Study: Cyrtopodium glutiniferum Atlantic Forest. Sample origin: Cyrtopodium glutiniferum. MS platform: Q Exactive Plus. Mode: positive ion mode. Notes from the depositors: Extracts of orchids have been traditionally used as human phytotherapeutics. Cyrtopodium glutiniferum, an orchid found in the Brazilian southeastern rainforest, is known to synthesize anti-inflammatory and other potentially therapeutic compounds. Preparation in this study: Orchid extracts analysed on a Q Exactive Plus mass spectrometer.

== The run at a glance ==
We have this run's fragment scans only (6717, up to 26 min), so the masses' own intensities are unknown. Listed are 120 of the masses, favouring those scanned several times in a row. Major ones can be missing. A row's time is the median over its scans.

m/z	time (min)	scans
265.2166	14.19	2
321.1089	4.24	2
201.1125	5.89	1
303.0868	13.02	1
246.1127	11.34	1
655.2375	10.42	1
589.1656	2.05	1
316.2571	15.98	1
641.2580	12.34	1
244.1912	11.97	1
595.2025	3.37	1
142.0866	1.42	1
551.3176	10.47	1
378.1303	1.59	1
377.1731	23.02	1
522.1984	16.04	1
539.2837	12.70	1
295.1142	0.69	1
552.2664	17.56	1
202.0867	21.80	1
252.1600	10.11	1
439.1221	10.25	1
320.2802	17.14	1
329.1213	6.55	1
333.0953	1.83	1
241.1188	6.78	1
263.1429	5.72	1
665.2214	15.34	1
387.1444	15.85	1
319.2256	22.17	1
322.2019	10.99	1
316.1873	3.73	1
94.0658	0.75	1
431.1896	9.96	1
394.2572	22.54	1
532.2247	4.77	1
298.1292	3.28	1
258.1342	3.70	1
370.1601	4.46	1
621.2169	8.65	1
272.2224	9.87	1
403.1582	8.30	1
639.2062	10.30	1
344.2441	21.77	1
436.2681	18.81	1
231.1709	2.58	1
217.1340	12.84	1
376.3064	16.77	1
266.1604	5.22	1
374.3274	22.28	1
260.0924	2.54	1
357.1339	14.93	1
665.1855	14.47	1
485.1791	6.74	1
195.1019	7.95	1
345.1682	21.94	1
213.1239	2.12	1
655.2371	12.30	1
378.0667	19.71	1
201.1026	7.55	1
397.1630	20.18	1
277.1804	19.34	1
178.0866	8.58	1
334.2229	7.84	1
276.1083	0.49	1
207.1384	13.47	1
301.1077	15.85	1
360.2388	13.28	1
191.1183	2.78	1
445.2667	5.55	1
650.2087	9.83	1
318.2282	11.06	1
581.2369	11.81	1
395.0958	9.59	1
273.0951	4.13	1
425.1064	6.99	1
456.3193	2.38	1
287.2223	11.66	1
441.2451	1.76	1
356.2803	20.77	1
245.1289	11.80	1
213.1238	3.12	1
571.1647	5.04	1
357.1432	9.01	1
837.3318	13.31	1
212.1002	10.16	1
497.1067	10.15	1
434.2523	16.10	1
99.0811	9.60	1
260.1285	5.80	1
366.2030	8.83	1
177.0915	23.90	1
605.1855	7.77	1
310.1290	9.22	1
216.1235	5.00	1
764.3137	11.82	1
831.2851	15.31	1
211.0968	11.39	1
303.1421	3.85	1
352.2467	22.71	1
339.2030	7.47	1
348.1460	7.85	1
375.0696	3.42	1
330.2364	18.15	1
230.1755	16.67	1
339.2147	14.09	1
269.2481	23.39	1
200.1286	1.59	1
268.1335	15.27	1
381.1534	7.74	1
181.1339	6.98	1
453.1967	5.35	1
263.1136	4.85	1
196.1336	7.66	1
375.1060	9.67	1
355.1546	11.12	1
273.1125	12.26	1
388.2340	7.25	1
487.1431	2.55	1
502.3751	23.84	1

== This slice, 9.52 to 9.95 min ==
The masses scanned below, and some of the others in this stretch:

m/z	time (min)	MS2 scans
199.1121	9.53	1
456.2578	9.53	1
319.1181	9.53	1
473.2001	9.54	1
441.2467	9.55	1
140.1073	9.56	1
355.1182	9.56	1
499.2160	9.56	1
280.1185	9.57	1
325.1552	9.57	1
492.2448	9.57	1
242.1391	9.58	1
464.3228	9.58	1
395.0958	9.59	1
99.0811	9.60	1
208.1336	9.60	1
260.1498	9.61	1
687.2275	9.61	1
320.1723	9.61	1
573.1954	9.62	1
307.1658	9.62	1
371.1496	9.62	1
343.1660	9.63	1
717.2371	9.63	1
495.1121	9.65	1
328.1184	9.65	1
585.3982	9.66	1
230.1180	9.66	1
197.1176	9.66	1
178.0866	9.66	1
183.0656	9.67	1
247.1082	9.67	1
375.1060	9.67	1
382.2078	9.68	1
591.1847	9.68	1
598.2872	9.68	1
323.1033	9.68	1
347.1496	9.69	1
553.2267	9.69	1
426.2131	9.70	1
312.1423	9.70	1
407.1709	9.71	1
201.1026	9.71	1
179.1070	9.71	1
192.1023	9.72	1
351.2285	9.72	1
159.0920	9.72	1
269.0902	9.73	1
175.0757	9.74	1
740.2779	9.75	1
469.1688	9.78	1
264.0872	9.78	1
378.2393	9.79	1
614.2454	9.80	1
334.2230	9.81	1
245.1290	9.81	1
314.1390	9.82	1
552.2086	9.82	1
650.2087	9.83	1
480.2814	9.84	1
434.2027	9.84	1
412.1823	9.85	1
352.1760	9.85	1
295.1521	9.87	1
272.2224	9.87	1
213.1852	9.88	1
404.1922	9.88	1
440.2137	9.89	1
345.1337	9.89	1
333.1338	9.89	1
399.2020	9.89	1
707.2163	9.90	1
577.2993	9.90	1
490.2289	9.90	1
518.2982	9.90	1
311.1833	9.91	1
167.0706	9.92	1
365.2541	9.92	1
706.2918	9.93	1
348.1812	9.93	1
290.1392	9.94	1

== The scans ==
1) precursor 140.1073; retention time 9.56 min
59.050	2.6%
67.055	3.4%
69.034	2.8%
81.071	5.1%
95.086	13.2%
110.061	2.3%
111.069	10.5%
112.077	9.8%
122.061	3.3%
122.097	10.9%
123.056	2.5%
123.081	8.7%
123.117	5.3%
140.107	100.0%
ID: The ion is C8H14NO+.
Annotated peaks: 59.050 C3H7O+ (C5H7N lost); 67.055 C5H7+ (C3H7NO lost); 69.034 C4H5O+ (C4H9N lost); 81.071 C6H9+ (C2H5NO lost); 95.086 C7H11+ (CH3NO lost); 110.061 C6H8NO+ (C2H6 lost); 112.077 C6H10NO+ (C2H4 lost); 122.097 C8H12N+ (H2O lost); 123.081 C8H11O+ (NH3 lost); 140.107 precursor

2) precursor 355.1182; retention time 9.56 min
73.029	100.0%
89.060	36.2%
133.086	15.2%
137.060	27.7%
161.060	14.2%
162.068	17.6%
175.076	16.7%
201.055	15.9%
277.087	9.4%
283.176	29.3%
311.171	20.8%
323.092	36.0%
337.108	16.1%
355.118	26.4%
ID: The ion is C20H19O6+. Possibly formed in the source.
Annotated peaks: 73.029 C3H5O2+; 89.060 C4H9O2+; 137.060 C8H9O2+; 161.060 C10H9O2+ (C10H10O4 lost); 162.068 C10H10O2+•; 175.076 C11H11O2+ (C9H8O4 lost); 201.055 C12H9O3+ (C8H10O3 lost); 277.087 C18H13O3+ (C2H6O3 lost); 355.118 precursor

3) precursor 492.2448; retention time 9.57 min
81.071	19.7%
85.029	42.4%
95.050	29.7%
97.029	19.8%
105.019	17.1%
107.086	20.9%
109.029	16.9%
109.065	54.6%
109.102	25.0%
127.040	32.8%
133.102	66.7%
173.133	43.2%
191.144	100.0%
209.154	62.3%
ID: C22H38NO11+; most likely C22H34O11 as [M+NH4]+. No structure assigned.
Annotated peaks: 81.071 C6H9+; 85.029 C4H5O2+; 95.050 C6H7O+; 97.029 C5H5O2+; 105.019 C3H5O4+; 107.086 C8H11+; 109.029 C6H5O2+; 109.065 C7H9O+; 109.102 C8H13+; 127.040 C6H7O3+; 133.102 C10H13+; 173.133 C13H17+; 191.144 C13H19O+; 209.154 C13H21O2+

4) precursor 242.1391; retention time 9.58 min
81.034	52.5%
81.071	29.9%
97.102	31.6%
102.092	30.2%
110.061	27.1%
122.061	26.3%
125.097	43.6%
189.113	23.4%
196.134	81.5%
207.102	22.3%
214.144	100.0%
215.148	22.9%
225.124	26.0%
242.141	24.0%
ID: The ion is C12H20NO4+.
Annotated peaks: 81.034 C5H5O+ (C7H15NO3 lost); 81.071 C6H9+ (C6H11NO4 lost); 97.102 C7H13+ (C5H7NO4 lost); 102.092 C5H12NO+ (C7H8O3 lost); 110.061 C6H8NO+ (C6H12O3 lost); 122.061 C7H8NO+ (C5H12O3 lost); 125.097 C8H13O+ (C4H7NO3 lost); 189.113 C9H17O4+ (C3H3N lost); 196.134 C11H18NO2+ (CH2O2 lost); 214.144 C11H20NO3+ (CO lost); 242.141 precursor

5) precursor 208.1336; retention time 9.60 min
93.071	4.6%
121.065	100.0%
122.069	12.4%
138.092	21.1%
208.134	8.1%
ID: The ion is C12H18NO2+. Class: Phenols.
Annotated peaks: 93.071 C7H9+ (C5H9NO2 lost); 121.065 C8H9O+ (C4H9NO lost); 138.092 C8H12NO+ (C4H6O lost); 208.134 precursor

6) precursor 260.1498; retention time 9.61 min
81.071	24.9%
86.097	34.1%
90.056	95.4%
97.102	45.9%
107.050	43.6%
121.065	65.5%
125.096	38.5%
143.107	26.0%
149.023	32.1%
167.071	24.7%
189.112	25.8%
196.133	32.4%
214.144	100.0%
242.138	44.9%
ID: C12H22NO5+; most likely C12H21NO5 as [M+H]+. No structure assigned. Class: Carboxylic acids and derivatives.
Candidates for C12H21NO5 [M+H]+, with the chance of each: CC(NC(=O)CCCCCCCC(=O)O)C(=O)O (in silico), p=20%; something else, p=80%
Annotated peaks: 81.071 C6H9+ (C6H13NO5 lost); 86.097 C5H12N+ (C7H10O5 lost); 90.056 C3H8NO2+ (C9H14O3 lost); 97.102 C7H13+ (C5H9NO5 lost); 107.050 C7H7O+; 121.065 C8H9O+; 125.096 C8H13O+ (C4H9NO4 lost); 143.107 C8H15O2+ (C4H7NO3 lost); 167.071 C9H11O3+; 214.144 C11H20NO3+ (CH2O2 lost)

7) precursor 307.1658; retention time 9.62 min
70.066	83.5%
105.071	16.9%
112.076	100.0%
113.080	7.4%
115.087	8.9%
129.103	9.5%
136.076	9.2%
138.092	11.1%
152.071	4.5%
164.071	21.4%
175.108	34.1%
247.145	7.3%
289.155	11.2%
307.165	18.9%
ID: C16H23N2O4+; most likely C16H22N2O4 as [M+H]+. No structure assigned. Class: Carboxylic acids and derivatives.
Candidates for C16H22N2O4 [M+H]+, with the chance of each: CC(=O)NCCCC(NC(=O)CCc1ccccc1)C(=O)O (in silico), p=15%; something else, p=85%
Annotated peaks: 70.066 C4H8N+; 105.071 C8H9+; 112.076 C6H10NO+ (C10H13NO3 lost); 115.087 C5H11N2O+ (C11H12O3 lost); 129.103 C6H13N2O+ (C10H10O3 lost); 136.076 C8H10NO+ (C8H13NO3 lost); 138.092 C8H12NO+ (C8H11NO3 lost); 152.071 C8H10NO2+ (C8H13NO2 lost); 164.071 C9H10NO2+ (C7H13NO2 lost); 175.108 C7H15N2O3+ (C9H8O lost); 247.145 C14H19N2O2+ (C2H4O2 lost); 307.165 precursor

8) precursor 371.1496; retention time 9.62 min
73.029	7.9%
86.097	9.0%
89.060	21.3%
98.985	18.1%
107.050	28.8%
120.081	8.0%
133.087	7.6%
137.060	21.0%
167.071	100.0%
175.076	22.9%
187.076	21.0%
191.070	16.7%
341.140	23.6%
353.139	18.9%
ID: The ion is C21H23O6+.
Annotated peaks: 73.029 C3H5O2+; 107.050 C7H7O+; 137.060 C8H9O2+; 167.071 C9H11O3+; 175.076 C11H11O2+ (C10H12O4 lost); 187.076 C12H11O2+ (C9H12O4 lost); 341.140 C20H21O5+ (CH2O lost)

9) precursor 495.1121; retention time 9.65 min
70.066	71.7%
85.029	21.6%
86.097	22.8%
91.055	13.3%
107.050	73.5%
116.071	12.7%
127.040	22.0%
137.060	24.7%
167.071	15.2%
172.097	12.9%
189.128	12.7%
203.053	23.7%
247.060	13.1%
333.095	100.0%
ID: By mass alone: 127.040 C6H7O3+, 116.071 C5H10NO2+, 107.050 C7H7O+, 91.055 C7H7+, 86.097 C5H12N+, 85.029 C4H5O2+, 70.066 C4H8N+. Often a marker: 86.097 (leucine or isoleucine immonium), 70.066 (proline immonium); isomers are possible.

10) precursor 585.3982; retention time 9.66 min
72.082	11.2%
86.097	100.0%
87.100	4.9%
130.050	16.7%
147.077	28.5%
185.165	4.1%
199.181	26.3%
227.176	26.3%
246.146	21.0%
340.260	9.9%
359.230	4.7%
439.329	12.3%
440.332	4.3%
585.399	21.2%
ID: C28H53N6O7+; most likely C28H52N6O7 as [M+H]+. No structure assigned. Class: Carboxylic acids and derivatives.
Annotated peaks: 72.082 C4H10N+; 86.097 C5H12N+; 130.050 C5H8NO3+; 147.077 C5H11N2O3+; 185.165 C10H21N2O+; 199.181 C11H23N2O+; 227.176 C12H23N2O2+; 246.146 C10H20N3O4+; 359.230 C16H31N4O5+; 439.329 C23H43N4O4+ (C5H10N2O3 lost); 585.399 precursor

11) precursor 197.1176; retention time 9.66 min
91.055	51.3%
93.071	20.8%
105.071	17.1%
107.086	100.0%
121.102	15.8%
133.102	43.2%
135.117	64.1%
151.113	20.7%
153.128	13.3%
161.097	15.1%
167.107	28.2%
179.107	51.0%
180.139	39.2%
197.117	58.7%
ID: Level 3: C11H16O3 | [M+H]+ | Loliolide or isomer | C12(C)CC(O)CC(C)(C)C1=CC(=O)O2.
Annotated peaks: 91.055 C7H7+ (C4H10O3 lost); 93.071 C7H9+ (C4H8O3 lost); 105.071 C8H9+ (C3H8O3 lost); 107.086 C8H11+ (C3H6O3 lost); 133.102 C10H13+ (CH2O2 + H2O lost); 135.117 C10H15+ (CH2O3 lost); 151.113 C10H15O+ (CH2O2 lost); 161.097 C11H13O+ (2 H2O lost); 179.107 C11H15O2+ (H2O lost); 197.117 precursor

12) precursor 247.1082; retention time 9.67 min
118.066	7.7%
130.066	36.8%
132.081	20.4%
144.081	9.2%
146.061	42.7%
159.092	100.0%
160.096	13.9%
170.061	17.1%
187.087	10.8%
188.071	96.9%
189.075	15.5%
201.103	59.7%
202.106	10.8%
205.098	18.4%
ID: Level 2: N-Acetyltryptophan | C13H14N2O3 | [M+H]+ | CC(=O)NC(Cc1c[nH]c2ccccc12)C(=O)O.
Annotated peaks: 118.066 C8H8N+ (*c1c[nH]c2ccccc12); 130.066 C9H8N+ indolylmethyl (quinolinium); 132.081 C9H10N+ (*Cc1c[nH]c2ccccc12); 144.081 C10H10N+ (C3H5NO3 lost); 146.061 C9H8NO+ (C4H7NO2 lost); 159.092 C10H11N2+ tryptophan immonium; 170.061 C11H8NO+ (C2H7NO2 lost); 187.087 C11H11N2O+ (C2H4O2 lost); 188.071 C11H10NO2+ (*C(Cc1c[nH]c2ccccc12)C(=O)O); 201.103 C12H13N2O+ (CH2O2 lost); 205.098 C11H13N2O2+ (C2H2O lost)

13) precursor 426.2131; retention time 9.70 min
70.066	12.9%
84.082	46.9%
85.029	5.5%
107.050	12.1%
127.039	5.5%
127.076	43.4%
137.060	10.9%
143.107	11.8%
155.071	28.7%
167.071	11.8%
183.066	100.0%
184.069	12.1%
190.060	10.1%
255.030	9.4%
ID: The ion is C21H32NO8+.
Annotated peaks: 85.029 C4H5O2+; 107.050 C7H7O+; 127.039 C6H7O3+; 127.076 C7H11O2+; 137.060 C8H9O2+; 143.107 C8H15O2+; 155.071 C8H11O3+; 167.071 C9H11O3+; 183.066 C9H11O4+

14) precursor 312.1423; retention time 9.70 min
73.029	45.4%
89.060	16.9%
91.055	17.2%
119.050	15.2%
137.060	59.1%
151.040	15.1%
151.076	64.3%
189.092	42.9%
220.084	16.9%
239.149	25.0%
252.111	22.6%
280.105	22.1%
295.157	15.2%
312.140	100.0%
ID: By mass alone: 91.055 C7H7+, 89.060 C4H9O2+, 73.029 C3H5O2+. Often a marker: 91.055 (benzyl or tropylium), 89.060 (polyethylene glycol unit); isomers are possible. Tentative formulas, best first: C13H23NNaO6+ 0.33.

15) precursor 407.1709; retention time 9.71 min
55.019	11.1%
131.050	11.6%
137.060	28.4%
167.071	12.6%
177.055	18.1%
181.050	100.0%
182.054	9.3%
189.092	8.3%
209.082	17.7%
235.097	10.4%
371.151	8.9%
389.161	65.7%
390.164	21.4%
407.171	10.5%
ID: C21H27O8+; most likely C21H26O8 as [M+H]+. No structure assigned. Class: Dibenzylbutane lignans.
Candidates for C21H26O8 [M+H]+, with the chance of each: COc1cc(CC(CO)C(CO)C(=O)c2cc(OC)c(O)c(OC)c2)ccc1O (in silico), p=18%; something else, p=82%
Annotated peaks: 55.019 C3H3O+; 131.050 C9H7O+; 137.060 C8H9O2+; 167.071 C9H11O3+; 177.055 C10H9O3+; 181.050 C9H9O4+; 189.092 C12H13O2+; 209.082 C11H13O4+ (C10H14O4 lost); 235.097 C13H15O4+ (C8H12O4 lost); 371.151 C21H23O6+ (2 H2O lost); 389.161 C21H25O7+ (H2O lost); 407.171 precursor

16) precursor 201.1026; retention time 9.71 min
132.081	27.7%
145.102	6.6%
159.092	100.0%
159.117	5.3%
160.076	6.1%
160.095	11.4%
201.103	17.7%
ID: The ion is C12H13N2O+.
Annotated peaks: 132.081 C9H10N+ (C3H3NO lost); 145.102 C11H13+ (CN2O lost); 159.092 C10H11N2+ (C2H2O lost); 160.076 C10H10NO+ (C2H3N lost); 201.103 precursor

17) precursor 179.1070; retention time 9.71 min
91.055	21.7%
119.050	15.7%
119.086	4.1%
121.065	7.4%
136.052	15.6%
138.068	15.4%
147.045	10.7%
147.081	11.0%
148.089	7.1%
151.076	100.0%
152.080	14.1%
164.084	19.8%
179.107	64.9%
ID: The ion is C11H15O2+.
Annotated peaks: 91.055 C7H7+ (C4H8O2 lost); 119.050 C8H7O+ (C3H8O lost); 119.086 C9H11+ (C2H4O2 lost); 121.065 C8H9O+ (C3H6O lost); 136.052 C8H8O2+•; 138.068 C8H10O2+•; 147.081 C10H11O+ (CH4O lost); 151.076 C9H11O2+ (C2H4 lost); 164.084 C10H12O2+•; 179.107 precursor

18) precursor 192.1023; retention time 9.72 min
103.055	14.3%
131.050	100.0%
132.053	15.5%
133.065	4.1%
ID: The ion is C11H14NO2+.
Annotated peaks: 103.055 C8H7+ (C3H7NO2 lost); 131.050 C9H7O+ (C2H7NO lost); 133.065 C9H9O+ (C2H5NO lost)

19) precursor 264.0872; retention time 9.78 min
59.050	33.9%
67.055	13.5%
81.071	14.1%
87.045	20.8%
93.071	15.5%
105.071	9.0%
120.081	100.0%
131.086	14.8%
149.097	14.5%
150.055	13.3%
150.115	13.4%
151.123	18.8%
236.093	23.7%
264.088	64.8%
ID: The ion is C13H14NO5+.
Annotated peaks: 59.050 C3H7O+; 67.055 C5H7+ (C8H7NO5 lost); 81.071 C6H9+ (C7H5NO5 lost); 87.045 C4H7O2+ (C9H7NO3 lost); 93.071 C7H9+ (C6H5NO5 lost); 105.071 C8H9+ (C5H5NO5 lost); 120.081 C8H10N+ (C5H4O5 lost); 131.086 C10H11+ (C3H3NO5 lost); 149.097 C10H13O+ (C3HNO4 lost); 150.055 C8H8NO2+ (C5H6O3 lost); 236.093 C12H14NO4+ (CO lost); 264.088 precursor

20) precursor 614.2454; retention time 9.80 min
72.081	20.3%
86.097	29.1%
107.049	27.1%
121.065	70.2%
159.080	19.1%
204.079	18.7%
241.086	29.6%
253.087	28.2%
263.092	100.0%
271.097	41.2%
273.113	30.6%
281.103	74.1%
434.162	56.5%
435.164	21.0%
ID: The ion is C28H40NO14+. Class: Lignan glycosides.
Annotated peaks: 107.049 C7H7O+; 121.065 C8H9O+; 159.080 C11H11O+; 204.079 C12H12O3+•; 253.087 C16H13O3+; 263.092 C14H15O5+; 271.097 C16H15O4+; 434.162 C25H24NO6+

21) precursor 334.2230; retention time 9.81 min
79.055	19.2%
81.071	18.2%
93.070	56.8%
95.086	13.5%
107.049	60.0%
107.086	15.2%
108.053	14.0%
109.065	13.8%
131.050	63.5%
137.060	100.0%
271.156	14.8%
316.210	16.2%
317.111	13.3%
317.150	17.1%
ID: Best ion formula, uncertain: C16H32NO6+.
Annotated peaks: 79.055 C6H7+; 81.071 C6H9+; 93.070 C7H9+; 95.086 C7H11+; 107.049 C7H7O+; 107.086 C8H11+; 109.065 C7H9O+; 131.050 C9H7O+; 137.060 C8H9O2+; 271.156 C14H23O5+

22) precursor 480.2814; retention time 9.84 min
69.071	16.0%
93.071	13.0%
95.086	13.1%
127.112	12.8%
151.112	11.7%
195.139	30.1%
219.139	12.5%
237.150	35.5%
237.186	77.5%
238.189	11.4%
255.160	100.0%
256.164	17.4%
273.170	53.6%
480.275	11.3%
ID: By mass alone: 127.112 C8H15O+, 95.086 C7H11+, 93.071 C7H9+.

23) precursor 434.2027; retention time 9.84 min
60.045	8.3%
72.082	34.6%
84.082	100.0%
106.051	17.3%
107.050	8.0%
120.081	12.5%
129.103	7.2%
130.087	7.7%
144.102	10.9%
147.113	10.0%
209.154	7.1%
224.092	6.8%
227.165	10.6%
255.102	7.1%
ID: Best ion formula, uncertain: C19H32NO10+.
Annotated peaks: 60.045 C2H6NO+; 72.082 C4H10N+; 84.082 C5H10N+; 106.051 C3H8NO3+; 107.050 C7H7O+; 120.081 C8H10N+; 130.087 C6H12NO2+; 144.102 C7H14NO2+; 209.154 C13H21O2+; 227.165 C13H23O3+; 255.102 C16H15O3+

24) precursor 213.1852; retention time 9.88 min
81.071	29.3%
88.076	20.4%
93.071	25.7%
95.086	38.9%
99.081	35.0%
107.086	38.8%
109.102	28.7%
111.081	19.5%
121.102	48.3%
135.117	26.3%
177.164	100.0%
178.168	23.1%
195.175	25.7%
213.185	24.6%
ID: The ion is C13H25O2+.
Annotated peaks: 81.071 C6H9+ (C7H16O2 lost); 93.071 C7H9+; 95.086 C7H11+ (C6H14O2 lost); 99.081 C6H11O+ (C7H14O lost); 107.086 C8H11+; 109.102 C8H13+ (C5H12O2 lost); 111.081 C7H11O+ (C6H14O lost); 135.117 C10H15+; 177.164 C13H21+ (2 H2O lost); 195.175 C13H23O+ (H2O lost); 213.185 precursor

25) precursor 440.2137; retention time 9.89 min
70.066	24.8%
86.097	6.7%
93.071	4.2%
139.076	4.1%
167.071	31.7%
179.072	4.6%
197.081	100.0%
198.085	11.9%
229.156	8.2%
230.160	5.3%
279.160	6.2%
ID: Best ion formula, uncertain: C18H34NO11+.
Annotated peaks: 93.071 C7H9+; 139.076 C8H11O2+; 167.071 C9H11O3+; 179.072 C10H11O3+; 197.081 C10H13O4+; 279.160 C16H23O4+

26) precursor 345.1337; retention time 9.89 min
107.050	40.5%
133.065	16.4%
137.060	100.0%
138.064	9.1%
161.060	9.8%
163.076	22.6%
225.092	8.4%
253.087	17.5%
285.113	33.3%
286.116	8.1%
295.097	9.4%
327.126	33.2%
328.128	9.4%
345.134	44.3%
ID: C19H21O6+; most likely C19H20O6 as [M+H]+. No structure assigned.
Annotated peaks: 107.050 C7H7O+; 133.065 C9H9O+; 137.060 C8H9O2+; 161.060 C10H9O2+ (C9H12O4 lost); 163.076 C10H11O2+ (C9H10O4 lost); 225.092 C15H13O2+ (C4H8O4 lost); 253.087 C16H13O3+ (C3H8O3 lost); 285.113 C17H17O4+ (C2H4O2 lost); 295.097 C18H15O4+; 327.126 C19H19O5+ (H2O lost); 345.134 precursor

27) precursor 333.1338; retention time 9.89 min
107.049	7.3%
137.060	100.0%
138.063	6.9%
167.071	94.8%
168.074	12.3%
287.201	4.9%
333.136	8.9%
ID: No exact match. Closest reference: Epiafzelechin Trimethyl Ether, COc1ccc(C2Oc3cc(OC)cc(OC)c3CC2O)cc1 ([M+H]+ 317.1384), shifted by +15.9949 (+O). 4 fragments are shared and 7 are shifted. Ion C18H21O6+, neutral C18H20O6. The formula is firmer than the structure.
Annotated peaks: 107.049 C7H7O+; 137.060 C8H9O2+ (C10H12O4 lost); 167.071 C9H11O3+ (C9H10O3 lost); 333.136 precursor

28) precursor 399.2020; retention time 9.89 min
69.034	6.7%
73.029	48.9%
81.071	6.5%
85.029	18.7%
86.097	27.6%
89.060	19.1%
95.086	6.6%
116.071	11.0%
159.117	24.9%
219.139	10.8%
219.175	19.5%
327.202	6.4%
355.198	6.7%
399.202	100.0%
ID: Neutral losses: C6H12O6 to 219.139. By mass alone: 159.117 C12H15+, 116.071 C5H10NO2+, 95.086 C7H11+, 89.060 C4H9O2+, 86.097 C5H12N+, 85.029 C4H5O2+, 81.071 C6H9+, 69.034 C4H5O+. Often a marker: 89.060 (polyethylene glycol unit), 86.097 (leucine or isoleucine immonium); isomers are possible.

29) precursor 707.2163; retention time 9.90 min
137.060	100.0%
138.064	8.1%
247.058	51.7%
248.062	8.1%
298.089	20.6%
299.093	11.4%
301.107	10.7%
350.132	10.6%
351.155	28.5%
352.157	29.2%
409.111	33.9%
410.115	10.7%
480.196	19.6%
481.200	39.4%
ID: C31H40NaO17+; most likely C31H40O17 as [M+Na]+. No structure assigned. A better scan would help confirm this.
Annotated peaks: 137.060 C8H9O2+; 247.058 C11H12NaO5+; 299.093 C17H15O5+; 301.107 C15H18NaO5+; 350.132 C25H18O2+•

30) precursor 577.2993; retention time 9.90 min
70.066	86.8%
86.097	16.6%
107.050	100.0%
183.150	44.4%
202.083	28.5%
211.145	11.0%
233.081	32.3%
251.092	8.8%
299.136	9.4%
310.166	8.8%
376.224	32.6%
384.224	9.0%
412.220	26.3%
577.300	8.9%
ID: C27H41N6O8+; most likely C27H40N6O8 as [M+H]+. No structure assigned.
Candidates for C27H40N6O8 [M+H]+, with the chance of each: CCC(C)C(NC(=O)C1CCCN1C(=O)C(CC(N)=O)NC(=O)C(N)CO)C(=O)NC(Cc1ccccc1)C(=O)O (in silico), p=10%; something else, p=90%
Annotated peaks: 70.066 C4H8N+; 86.097 C5H12N+; 107.050 C7H7O+; 183.150 C10H19N2O+; 202.083 C7H12N3O4+; 211.145 C11H19N2O2+; 233.081 C13H13O4+; 376.224 C18H28N6O3+•; 412.220 C18H30N5O6+ (C9H11NO2 lost); 577.300 precursor

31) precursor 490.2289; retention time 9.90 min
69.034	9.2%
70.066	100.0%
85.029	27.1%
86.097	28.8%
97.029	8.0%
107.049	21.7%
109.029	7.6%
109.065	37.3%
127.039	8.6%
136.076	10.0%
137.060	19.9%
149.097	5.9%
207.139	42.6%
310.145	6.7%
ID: The ion is C22H36NO11+.
Annotated peaks: 69.034 C4H5O+; 85.029 C4H5O2+; 97.029 C5H5O2+; 107.049 C7H7O+; 109.029 C6H5O2+; 109.065 C7H9O+; 127.039 C6H7O3+; 137.060 C8H9O2+; 149.097 C10H13O+; 207.139 C13H19O2+; 310.145 C19H20NO3+

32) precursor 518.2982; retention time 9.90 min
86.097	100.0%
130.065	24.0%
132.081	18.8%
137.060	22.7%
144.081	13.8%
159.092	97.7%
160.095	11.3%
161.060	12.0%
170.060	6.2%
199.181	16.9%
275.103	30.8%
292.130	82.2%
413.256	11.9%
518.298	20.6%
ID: C26H40N5O6+; most likely C26H39N5O6 as [M+H]+. No structure assigned. Class: Polypeptides.
Annotated peaks: 86.097 C5H12N+; 130.065 C9H8N+; 132.081 C9H10N+; 137.060 C8H9O2+; 144.081 C10H10N+; 159.092 C10H11N2+; 161.060 C10H9O2+; 170.060 C11H8NO+; 199.181 C11H23N2O+; 275.103 C12H13N5O3+•; 292.130 C14H18N3O4+; 413.256 C23H33N4O3+ (C3H7NO3 lost); 518.298 precursor

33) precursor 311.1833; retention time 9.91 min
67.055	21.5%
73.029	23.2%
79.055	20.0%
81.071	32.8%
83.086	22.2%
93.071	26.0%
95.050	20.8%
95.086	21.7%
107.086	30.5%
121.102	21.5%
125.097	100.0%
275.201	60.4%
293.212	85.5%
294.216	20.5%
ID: Best ion formula, uncertain: C15H28NaO5+.
Annotated peaks: 67.055 C5H7+; 73.029 C3H5O2+; 79.055 C6H7+; 81.071 C6H9+; 83.086 C6H11+; 93.071 C7H9+; 95.050 C6H7O+; 95.086 C7H11+; 107.086 C8H11+; 121.102 C9H13+; 125.097 C8H13O+ (C7H15NaO4 lost)

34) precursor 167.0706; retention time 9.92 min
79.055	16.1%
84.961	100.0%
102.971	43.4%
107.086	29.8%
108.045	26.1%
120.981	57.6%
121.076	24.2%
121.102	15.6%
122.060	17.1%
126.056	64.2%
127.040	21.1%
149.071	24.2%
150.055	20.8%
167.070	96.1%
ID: Best ion formula, uncertain: C9H11O3+. Possibly formed in the source. Some main peaks are unassigned, so the spectrum may be mixed.

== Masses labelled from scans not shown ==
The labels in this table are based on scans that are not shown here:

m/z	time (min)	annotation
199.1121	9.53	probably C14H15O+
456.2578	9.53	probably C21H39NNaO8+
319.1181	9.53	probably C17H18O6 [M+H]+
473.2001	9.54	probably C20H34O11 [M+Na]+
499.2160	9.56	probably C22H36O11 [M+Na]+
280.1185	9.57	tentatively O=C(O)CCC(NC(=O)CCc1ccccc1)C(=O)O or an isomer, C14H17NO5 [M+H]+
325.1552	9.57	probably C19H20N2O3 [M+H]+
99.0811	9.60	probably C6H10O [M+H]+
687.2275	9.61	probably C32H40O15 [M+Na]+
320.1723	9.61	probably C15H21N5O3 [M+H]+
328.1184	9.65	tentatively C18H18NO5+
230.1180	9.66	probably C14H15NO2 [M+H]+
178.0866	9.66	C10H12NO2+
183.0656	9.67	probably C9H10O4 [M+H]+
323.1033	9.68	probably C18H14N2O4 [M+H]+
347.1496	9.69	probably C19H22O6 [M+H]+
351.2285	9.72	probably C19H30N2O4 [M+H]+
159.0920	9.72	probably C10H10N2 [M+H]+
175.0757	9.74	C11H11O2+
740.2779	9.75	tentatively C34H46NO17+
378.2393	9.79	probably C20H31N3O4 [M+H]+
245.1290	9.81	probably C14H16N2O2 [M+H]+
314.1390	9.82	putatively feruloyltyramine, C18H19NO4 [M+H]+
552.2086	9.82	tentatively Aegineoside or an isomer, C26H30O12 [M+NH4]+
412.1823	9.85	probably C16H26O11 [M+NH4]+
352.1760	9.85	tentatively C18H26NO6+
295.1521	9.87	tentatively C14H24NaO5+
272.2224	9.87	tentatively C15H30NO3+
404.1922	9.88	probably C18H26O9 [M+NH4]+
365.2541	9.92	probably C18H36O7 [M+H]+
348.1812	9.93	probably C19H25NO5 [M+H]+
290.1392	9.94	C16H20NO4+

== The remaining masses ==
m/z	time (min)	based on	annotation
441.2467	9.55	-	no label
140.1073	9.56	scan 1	C8H14NO+
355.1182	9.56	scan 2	C20H19O6+
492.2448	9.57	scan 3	probably C22H34O11 [M+NH4]+
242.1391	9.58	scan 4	C12H20NO4+
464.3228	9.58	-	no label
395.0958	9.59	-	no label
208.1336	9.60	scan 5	C12H18NO2+
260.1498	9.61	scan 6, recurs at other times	probably C12H21NO5 [M+H]+ (perhaps background, or a peak's tail)
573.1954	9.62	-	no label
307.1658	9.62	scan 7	probably C16H22N2O4 [M+H]+
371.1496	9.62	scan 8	C21H23O6+
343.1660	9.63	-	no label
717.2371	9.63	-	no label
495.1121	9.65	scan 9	no label
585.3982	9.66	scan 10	probably C28H52N6O7 [M+H]+
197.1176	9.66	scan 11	tentatively Loliolide or an isomer, C11H16O3 [M+H]+
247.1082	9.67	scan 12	putatively N-Acetyltryptophan, C13H14N2O3 [M+H]+
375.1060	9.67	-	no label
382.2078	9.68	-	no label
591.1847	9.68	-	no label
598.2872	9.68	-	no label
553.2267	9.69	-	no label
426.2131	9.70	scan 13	C21H32NO8+
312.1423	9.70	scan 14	no label
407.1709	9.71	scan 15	probably C21H26O8 [M+H]+
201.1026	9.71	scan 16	C12H13N2O+
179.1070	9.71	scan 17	C11H15O2+
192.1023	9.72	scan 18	C11H14NO2+
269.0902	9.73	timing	probably [M+Na]+ of the molecule that gives 247.1082 (putatively N-Acetyltryptophan)
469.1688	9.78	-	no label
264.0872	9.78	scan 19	C13H14NO5+
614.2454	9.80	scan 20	C28H40NO14+
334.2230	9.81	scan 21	tentatively C16H32NO6+
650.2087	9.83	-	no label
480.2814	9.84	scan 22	no label
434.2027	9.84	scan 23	tentatively C19H32NO10+
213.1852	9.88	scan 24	C13H25O2+
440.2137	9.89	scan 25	tentatively C18H34NO11+
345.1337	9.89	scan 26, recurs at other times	probably C19H20O6 [M+H]+ (perhaps background, or a peak's tail)
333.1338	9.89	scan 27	probably C18H20O6 [M+H]+
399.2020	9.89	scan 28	no label
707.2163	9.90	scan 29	probably C31H40O17 [M+Na]+
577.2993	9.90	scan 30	probably C27H40N6O8 [M+H]+
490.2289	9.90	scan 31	C22H36NO11+
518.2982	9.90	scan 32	probably C26H39N5O6 [M+H]+
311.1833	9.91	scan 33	tentatively C15H28NaO5+
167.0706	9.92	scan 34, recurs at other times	tentatively C9H11O3+ (the spectrum may be mixed) (perhaps background, or a peak's tail)
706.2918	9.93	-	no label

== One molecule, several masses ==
- At 9.67 min, 2 masses probably come from one molecule, putatively N-Acetyltryptophan (C13H14N2O3): 247.1082 [M+H]+ and 269.0902 [M+Na]+.